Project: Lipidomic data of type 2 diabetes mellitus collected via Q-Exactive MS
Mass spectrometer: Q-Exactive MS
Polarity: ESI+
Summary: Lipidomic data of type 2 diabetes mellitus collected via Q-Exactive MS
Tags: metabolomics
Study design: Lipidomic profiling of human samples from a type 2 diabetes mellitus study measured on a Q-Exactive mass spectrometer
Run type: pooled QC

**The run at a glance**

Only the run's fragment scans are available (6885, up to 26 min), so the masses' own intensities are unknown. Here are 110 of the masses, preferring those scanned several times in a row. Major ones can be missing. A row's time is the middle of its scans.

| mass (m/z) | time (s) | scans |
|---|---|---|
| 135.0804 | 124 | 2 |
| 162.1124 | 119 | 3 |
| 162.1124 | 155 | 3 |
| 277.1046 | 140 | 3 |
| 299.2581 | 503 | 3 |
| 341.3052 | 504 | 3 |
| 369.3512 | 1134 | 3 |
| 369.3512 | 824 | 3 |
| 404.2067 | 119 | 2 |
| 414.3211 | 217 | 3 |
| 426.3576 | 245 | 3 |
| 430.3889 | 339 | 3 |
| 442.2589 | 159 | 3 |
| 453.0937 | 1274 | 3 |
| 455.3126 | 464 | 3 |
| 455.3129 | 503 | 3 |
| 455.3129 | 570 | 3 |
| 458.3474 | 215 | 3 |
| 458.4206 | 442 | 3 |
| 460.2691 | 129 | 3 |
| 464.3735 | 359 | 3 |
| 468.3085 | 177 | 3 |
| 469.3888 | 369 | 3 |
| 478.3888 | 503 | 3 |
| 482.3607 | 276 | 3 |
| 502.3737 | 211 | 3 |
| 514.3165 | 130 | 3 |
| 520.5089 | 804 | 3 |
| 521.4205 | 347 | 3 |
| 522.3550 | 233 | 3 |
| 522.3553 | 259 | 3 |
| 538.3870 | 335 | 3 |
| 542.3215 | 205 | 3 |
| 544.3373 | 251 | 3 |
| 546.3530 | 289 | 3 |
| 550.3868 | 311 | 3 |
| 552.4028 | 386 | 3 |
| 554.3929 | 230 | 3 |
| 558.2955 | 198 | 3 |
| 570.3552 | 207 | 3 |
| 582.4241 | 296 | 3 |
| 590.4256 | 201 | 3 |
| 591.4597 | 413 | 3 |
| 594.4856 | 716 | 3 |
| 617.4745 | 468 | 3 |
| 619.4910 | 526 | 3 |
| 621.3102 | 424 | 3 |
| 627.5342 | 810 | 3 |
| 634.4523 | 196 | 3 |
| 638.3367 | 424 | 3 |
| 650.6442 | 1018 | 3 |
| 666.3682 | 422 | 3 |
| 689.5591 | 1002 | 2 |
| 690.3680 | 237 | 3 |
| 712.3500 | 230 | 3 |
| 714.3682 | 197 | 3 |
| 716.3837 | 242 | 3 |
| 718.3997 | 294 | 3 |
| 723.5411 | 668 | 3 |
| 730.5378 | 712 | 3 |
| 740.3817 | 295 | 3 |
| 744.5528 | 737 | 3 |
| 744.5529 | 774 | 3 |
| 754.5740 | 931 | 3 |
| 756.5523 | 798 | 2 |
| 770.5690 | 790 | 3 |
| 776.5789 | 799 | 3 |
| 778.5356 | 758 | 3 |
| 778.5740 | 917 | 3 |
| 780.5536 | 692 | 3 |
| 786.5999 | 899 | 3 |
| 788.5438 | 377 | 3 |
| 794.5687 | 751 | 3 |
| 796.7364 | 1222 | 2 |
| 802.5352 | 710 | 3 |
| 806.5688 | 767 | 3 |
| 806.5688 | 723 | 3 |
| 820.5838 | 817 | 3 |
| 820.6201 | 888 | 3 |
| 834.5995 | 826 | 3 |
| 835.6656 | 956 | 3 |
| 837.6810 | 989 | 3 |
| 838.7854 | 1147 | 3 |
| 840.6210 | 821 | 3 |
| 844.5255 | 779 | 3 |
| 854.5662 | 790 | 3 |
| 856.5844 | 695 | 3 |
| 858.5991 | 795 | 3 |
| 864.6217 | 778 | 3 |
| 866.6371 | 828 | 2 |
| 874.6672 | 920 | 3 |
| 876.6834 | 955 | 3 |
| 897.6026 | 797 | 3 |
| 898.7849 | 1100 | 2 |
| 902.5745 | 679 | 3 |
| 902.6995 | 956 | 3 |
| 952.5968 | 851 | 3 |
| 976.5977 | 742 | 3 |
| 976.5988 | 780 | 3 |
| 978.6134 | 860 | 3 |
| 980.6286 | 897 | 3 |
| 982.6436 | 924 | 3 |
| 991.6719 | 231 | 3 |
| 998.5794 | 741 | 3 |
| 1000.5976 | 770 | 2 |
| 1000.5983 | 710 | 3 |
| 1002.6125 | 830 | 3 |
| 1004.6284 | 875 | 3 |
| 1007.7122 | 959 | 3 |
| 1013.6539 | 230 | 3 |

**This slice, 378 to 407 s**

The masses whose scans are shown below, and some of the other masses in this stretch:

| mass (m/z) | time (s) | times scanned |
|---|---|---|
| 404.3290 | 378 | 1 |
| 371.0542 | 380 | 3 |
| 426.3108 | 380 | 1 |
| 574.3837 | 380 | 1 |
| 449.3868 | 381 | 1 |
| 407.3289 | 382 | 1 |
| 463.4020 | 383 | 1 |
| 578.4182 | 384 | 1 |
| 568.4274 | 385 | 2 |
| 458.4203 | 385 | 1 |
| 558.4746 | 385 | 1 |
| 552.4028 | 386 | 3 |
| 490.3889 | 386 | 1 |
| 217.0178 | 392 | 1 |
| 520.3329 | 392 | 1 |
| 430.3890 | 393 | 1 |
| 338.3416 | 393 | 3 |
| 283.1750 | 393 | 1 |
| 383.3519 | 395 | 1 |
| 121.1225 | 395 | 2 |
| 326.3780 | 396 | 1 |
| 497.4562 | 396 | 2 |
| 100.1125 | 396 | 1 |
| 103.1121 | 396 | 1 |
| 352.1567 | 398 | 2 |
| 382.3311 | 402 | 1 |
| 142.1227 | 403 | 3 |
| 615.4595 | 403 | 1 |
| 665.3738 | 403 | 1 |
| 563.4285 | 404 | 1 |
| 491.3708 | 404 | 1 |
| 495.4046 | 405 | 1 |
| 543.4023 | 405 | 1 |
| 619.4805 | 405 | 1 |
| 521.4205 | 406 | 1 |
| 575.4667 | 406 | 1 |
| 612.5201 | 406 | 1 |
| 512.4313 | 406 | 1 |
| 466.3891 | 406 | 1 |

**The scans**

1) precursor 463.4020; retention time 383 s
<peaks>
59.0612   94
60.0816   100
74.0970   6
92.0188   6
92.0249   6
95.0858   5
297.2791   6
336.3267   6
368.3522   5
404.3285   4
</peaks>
Small ions: 92.0249 C4H2N3+, 74.0970 C4H12N+. Formula: undetermined. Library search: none.

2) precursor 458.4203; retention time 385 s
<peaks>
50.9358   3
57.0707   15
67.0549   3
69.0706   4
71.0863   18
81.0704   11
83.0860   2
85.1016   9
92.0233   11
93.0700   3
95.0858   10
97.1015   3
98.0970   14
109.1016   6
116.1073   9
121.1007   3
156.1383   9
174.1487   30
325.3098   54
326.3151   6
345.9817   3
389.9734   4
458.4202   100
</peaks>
Ion formula C27H56NO4+; adduct and structure open. Likely class: Fatty Acyls.
Fragment ions:
57.0707 = C4H9+
67.0549 = C5H7+
69.0706 = C5H9+
71.0863 = C5H11+
81.0704 = C6H9+
83.0860 = C6H11+
85.1016 = C6H13+
93.0700 = C7H9+
95.0858 = C7H11+
97.1015 = C7H13+
98.0970 = C6H12N+
109.1016 = C8H13+
116.1073 = C6H14NO+
121.1007 = C9H13+
156.1383 = C9H18NO+
174.1487 = C9H20NO2+
458.4202 = C27H56NO4+ precursor

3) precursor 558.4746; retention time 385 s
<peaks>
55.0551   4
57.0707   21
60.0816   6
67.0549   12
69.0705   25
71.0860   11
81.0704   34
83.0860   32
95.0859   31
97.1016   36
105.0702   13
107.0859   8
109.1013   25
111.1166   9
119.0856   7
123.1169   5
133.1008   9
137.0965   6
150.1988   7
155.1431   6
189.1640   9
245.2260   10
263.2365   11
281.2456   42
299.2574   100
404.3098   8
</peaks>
Ion C32H64NO6+, likely [M+NH4]+ of C32H60O6; structure open.
Fragment ions:
55.0551 = C4H7+
57.0707 = C4H9+
67.0549 = C5H7+
69.0705 = C5H9+
71.0860 = C5H11+
81.0704 = C6H9+
83.0860 = C6H11+
95.0859 = C7H11+
97.1016 = C7H13+
105.0702 = C8H9+
107.0859 = C8H11+
109.1013 = C8H13+
111.1166 = C8H15+
119.0856 = C9H11+
123.1169 = C9H15+
133.1008 = C10H13+
137.0965 = C9H13O+
155.1431 = C10H19O+
189.1640 = C14H21+

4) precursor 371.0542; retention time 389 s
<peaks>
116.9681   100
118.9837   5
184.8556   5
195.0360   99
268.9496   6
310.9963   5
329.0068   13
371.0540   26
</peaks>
Reads as metal adduct ion.

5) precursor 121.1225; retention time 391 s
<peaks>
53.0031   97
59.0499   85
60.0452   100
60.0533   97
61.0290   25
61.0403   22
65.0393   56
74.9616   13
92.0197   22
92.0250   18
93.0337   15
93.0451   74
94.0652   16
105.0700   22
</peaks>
Formula: undetermined. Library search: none.

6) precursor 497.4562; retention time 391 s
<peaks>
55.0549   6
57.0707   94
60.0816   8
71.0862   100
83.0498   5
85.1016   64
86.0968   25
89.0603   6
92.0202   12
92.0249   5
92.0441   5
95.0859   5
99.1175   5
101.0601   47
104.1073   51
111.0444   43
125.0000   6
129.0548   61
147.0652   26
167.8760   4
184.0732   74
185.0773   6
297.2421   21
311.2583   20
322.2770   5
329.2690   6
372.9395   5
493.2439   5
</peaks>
Small ions: 129.0548 C6H9O3+, 111.0444 C6H7O2+, 104.1073 C5H14NO+, 101.0601 C5H9O2+, 99.1175 C7H15+, 95.0859 C7H11+, 89.0603 C4H9O2+, 86.0968 C5H12N+, 85.1016 C6H13+, 71.0862 C5H11+, 55.0549 C4H7+. Often a marker: 104.1073 (choline); isomers are possible. Formula: undetermined. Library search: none.

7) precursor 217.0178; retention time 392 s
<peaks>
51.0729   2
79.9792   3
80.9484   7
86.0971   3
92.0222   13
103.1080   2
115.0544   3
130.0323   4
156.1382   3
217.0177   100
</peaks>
Reads as inorganic or metal-containing ion. This scan alone may not settle the call.

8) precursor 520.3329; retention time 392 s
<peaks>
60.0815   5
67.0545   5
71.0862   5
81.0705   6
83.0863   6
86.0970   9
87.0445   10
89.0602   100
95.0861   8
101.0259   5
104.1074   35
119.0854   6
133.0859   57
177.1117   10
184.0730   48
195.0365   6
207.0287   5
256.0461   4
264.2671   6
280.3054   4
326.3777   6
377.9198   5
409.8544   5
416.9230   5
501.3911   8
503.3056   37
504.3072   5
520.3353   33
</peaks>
Small ions: 133.0859 C6H13O3+, 119.0854 C9H11+, 104.1074 C5H14NO+, 95.0861 C7H11+, 89.0602 C4H9O2+, 87.0445 C4H7O2+, 86.0970 C5H12N+, 83.0863 C6H11+, 81.0705 C6H9+. Often a marker: 133.0859 (polyethylene glycol unit), 104.1074 (choline), 89.0602 (polyethylene glycol unit); isomers are possible. Formula: undetermined. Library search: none.

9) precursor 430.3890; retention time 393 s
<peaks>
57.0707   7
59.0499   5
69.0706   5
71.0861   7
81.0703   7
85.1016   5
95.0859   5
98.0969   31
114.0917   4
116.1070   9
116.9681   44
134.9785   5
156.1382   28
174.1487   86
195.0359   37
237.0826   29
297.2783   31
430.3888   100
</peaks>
Ion C25H52NO4+, likely [M+H]+ of C25H51NO4; structure open.
Structure candidates for C25H51NO4 [M+H]+, most likely first:
CCCCCCCCCCCCCCCC(=O)OC(C)CN(CC(C)O)CC(C)O (in silico) 17%
something else 83%
Fragment ions:
57.0707 = C4H9+
59.0499 = C3H7O+
69.0706 = C5H9+
71.0861 = C5H11+
81.0703 = C6H9+
85.1016 = C6H13+
95.0859 = C7H11+
98.0969 = C6H12N+
114.0917 = C6H12NO+
116.1070 = C6H14NO+
156.1382 = C9H18NO+
174.1487 = C9H20NO2+
430.3888 = C25H52NO4+ precursor

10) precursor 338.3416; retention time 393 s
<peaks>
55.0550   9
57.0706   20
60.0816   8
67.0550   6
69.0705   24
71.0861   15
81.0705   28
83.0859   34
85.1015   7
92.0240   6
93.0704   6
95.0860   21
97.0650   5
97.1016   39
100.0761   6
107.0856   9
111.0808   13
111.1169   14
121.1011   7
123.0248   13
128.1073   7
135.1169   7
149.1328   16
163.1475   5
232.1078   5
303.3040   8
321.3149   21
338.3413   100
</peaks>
Tentatively the lipid FA 22:1 amide (C22H43NO, [M+H]+).
Fragment ions:
55.0550 = C4H7+
57.0706 = C4H9+
60.0816 = C3H10N+
67.0550 = C5H7+
69.0705 = C5H9+
71.0861 = C5H11+
81.0705 = C6H9+
83.0859 = C6H11+
85.1015 = C6H13+
93.0704 = C7H9+
95.0860 = C7H11+
97.0650 = C6H9O+
97.1016 = C7H13+
100.0761 = C5H10NO+
107.0856 = C8H11+
111.0808 = C7H11O+
111.1169 = C8H15+
121.1011 = C9H13+
128.1073 = C7H14NO+
135.1169 = C10H15+
149.1328 = C11H17+
338.3413 = C22H44NO+ precursor

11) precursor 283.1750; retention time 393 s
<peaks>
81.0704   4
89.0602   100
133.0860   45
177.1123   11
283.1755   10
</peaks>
[M+H]+ of C12H26O7; probably Hexaethylene glycol, OCCOCCOCCOCCOCCOCCO or a near isomer. Likely class: Organooxygen compounds.
Structure candidates for C12H26O7 [M+H]+, most likely first:
Hexaethylene glycol, OCCOCCOCCOCCOCCOCCO 46%
something else 54%
Fragment ions:
81.0704 = C6H9+
89.0602 = C4H9O2+ (loss of C8H18O5)
133.0860 = C6H13O3+ (loss of C6H14O4)
177.1123 = C8H17O4+ (loss of C4H10O3)
283.1755 = C12H27O7+ precursor

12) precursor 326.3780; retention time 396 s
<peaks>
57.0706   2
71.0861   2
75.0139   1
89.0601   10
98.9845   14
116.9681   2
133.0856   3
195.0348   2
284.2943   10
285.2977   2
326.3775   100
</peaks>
Tentative composition C22H48N+. The call may need more than this one scan.

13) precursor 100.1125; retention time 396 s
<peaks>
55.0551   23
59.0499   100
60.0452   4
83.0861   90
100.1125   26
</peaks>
Ion formula C6H14N+; adduct and structure open.
Fragment ions:
55.0551 = C4H7+ (loss of C2H7N)
83.0861 = C6H11+ (loss of NH3)
100.1125 = C6H14N+ precursor

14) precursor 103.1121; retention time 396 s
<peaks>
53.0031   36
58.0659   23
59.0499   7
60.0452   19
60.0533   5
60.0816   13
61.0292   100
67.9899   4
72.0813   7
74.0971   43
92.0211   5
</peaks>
Small ions: 74.0971 C4H12N+, 72.0813 C4H10N+, 59.0499 C3H7O+, 58.0659 C3H8N+. Formula: undetermined. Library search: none.

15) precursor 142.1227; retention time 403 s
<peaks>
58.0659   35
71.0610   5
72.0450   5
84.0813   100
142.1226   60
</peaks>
Ion C8H16NO+, likely [M+H]+ of C8H15NO; structure open.
Fragment ions:
58.0659 = C3H8N+ (loss of C5H8O)
72.0450 = C3H6NO+ (loss of C5H10)
84.0813 = C5H10N+ (loss of C3H6O)
142.1226 = C8H16NO+ precursor

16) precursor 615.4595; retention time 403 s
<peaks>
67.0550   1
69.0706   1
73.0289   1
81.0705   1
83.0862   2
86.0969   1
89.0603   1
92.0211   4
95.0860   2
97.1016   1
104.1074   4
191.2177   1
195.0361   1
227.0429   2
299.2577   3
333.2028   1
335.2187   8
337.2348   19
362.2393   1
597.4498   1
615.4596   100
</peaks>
Tentative composition C36H64NaO6+.
Fragment ions:
67.0550 = C5H7+
69.0706 = C5H9+
73.0289 = C3H5O2+
81.0705 = C6H9+
83.0862 = C6H11+
95.0860 = C7H11+
97.1016 = C7H13+
337.2348 = C18H34NaO4+
597.4498 = C36H62NaO5+ (loss of H2O)
615.4596 = C36H64NaO6+ precursor

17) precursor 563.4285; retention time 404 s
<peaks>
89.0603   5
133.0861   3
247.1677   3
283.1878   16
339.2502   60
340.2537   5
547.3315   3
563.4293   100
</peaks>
Tentative composition C32H60NaO6+.

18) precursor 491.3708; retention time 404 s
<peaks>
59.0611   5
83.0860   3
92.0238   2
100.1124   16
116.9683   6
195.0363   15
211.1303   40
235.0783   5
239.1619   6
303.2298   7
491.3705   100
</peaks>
Ion C28H52NaO5+, likely [M+Na]+ of C28H52O5; structure open. Another ion of the same compound would help confirm this.
Fragment ions:
83.0860 = C6H11+
211.1303 = C10H20NaO3+
239.1619 = C12H24NaO3+
303.2298 = C18H32NaO2+ (loss of C10H20O3)
491.3705 = C28H52NaO5+ precursor

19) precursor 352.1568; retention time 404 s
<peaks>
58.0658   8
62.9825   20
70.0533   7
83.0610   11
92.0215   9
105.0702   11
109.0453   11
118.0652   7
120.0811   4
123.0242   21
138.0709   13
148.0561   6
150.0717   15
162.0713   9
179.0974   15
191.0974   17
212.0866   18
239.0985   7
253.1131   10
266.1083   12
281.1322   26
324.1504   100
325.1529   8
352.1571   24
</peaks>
Small ions: 118.0652 C8H8N+, 105.0702 C8H9+, 83.0610 C4H7N2+, 58.0658 C3H8N+. Formula: undetermined. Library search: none.

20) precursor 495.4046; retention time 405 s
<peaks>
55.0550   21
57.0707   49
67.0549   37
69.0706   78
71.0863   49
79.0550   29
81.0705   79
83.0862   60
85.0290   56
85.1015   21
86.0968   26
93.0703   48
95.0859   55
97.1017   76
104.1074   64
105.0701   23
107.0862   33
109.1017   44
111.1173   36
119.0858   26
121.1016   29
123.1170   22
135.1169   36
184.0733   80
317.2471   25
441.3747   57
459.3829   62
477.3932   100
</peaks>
Neutral losses: 3 H2O to 441.3747. Small ions: 135.1169 C10H15+, 123.1170 C9H15+, 121.1016 C9H13+, 119.0858 C9H11+, 111.1173 C8H15+, 109.1017 C8H13+, 107.0862 C8H11+, 105.0701 C8H9+, 104.1074 C5H14NO+, 97.1017 C7H13+, 95.0859 C7H11+, 93.0703 C7H9+, 86.0968 C5H12N+, 85.1015 C6H13+, 85.0290 C4H5O2+, 83.0862 C6H11+, 81.0705 C6H9+, 79.0550 C6H7+, 71.0863 C5H11+, 69.0706 C5H9+, 67.0549 C5H7+, 55.0550 C4H7+. Often a marker: 104.1074 (choline); isomers are possible. Formula: undetermined. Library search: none.

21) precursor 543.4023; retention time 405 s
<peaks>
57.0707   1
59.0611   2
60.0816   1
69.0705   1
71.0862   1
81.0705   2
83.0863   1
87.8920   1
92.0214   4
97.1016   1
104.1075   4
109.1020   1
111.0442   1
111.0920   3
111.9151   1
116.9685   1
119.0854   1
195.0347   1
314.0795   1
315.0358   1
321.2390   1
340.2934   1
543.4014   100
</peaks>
Tentative composition C32H56NaO5+. Another ion of the same compound would help confirm this.

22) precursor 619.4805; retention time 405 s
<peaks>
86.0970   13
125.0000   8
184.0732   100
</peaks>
Lipid: SM 28:1;O2 (C33H67N2O6P, [M+H]+).
Fragment ions:
86.0970 = C5H12N+
125.0000 = C2H6O4P+
184.0732 = C5H15NO4P+

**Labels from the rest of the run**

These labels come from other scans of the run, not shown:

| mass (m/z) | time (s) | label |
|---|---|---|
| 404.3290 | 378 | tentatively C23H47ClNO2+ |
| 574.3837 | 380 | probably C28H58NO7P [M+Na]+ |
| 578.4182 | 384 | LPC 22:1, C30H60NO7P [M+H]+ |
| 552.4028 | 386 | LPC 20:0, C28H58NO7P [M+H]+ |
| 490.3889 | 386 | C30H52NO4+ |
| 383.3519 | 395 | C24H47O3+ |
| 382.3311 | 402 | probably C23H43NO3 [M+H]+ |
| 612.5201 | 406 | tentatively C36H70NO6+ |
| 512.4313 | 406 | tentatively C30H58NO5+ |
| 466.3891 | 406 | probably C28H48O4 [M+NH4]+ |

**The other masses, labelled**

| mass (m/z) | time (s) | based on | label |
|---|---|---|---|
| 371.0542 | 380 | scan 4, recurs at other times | probably a metal adduct ion (perhaps background, or a peak's tail) |
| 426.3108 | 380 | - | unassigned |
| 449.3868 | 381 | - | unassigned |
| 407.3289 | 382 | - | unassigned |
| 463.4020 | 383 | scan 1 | unassigned |
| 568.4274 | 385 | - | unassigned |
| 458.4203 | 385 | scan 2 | C27H56NO4+ |
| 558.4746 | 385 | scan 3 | probably C32H60O6 [M+NH4]+ |
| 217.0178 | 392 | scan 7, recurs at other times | probably an inorganic or metal-containing ion (perhaps background, or a peak's tail) |
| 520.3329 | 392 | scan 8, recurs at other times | unassigned (perhaps background, or a peak's tail) |
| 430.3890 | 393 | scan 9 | probably C25H51NO4 [M+H]+ |
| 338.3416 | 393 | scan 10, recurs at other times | tentatively FA 22:1 amide, C22H43NO [M+H]+, usually a lab contaminant (perhaps background, or a peak's tail) |
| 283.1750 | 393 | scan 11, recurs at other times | likely Hexaethylene glycol or an isomer, C12H26O7 [M+H]+, usually a lab contaminant (perhaps background, or a peak's tail) |
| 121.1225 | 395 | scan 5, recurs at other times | unassigned (perhaps background, or a peak's tail) |
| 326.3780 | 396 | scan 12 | tentatively C22H48N+ |
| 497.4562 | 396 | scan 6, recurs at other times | unassigned (perhaps background, or a peak's tail) |
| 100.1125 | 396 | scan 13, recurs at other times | C6H14N+ (perhaps background, or a peak's tail) |
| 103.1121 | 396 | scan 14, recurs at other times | unassigned (perhaps background, or a peak's tail) |
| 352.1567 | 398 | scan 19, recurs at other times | unassigned (perhaps background, or a peak's tail) |
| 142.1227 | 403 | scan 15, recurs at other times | probably C8H15NO [M+H]+ (perhaps background, or a peak's tail) |
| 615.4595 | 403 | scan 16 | tentatively C36H64NaO6+ |
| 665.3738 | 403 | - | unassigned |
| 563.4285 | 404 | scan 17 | tentatively C32H60NaO6+ |
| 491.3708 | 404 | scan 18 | probably C28H52O5 [M+Na]+ |
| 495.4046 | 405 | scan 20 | unassigned |
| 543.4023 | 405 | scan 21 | tentatively C32H56NaO5+ |
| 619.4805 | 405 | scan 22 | SM 28:1;O2, C33H67N2O6P [M+H]+ |
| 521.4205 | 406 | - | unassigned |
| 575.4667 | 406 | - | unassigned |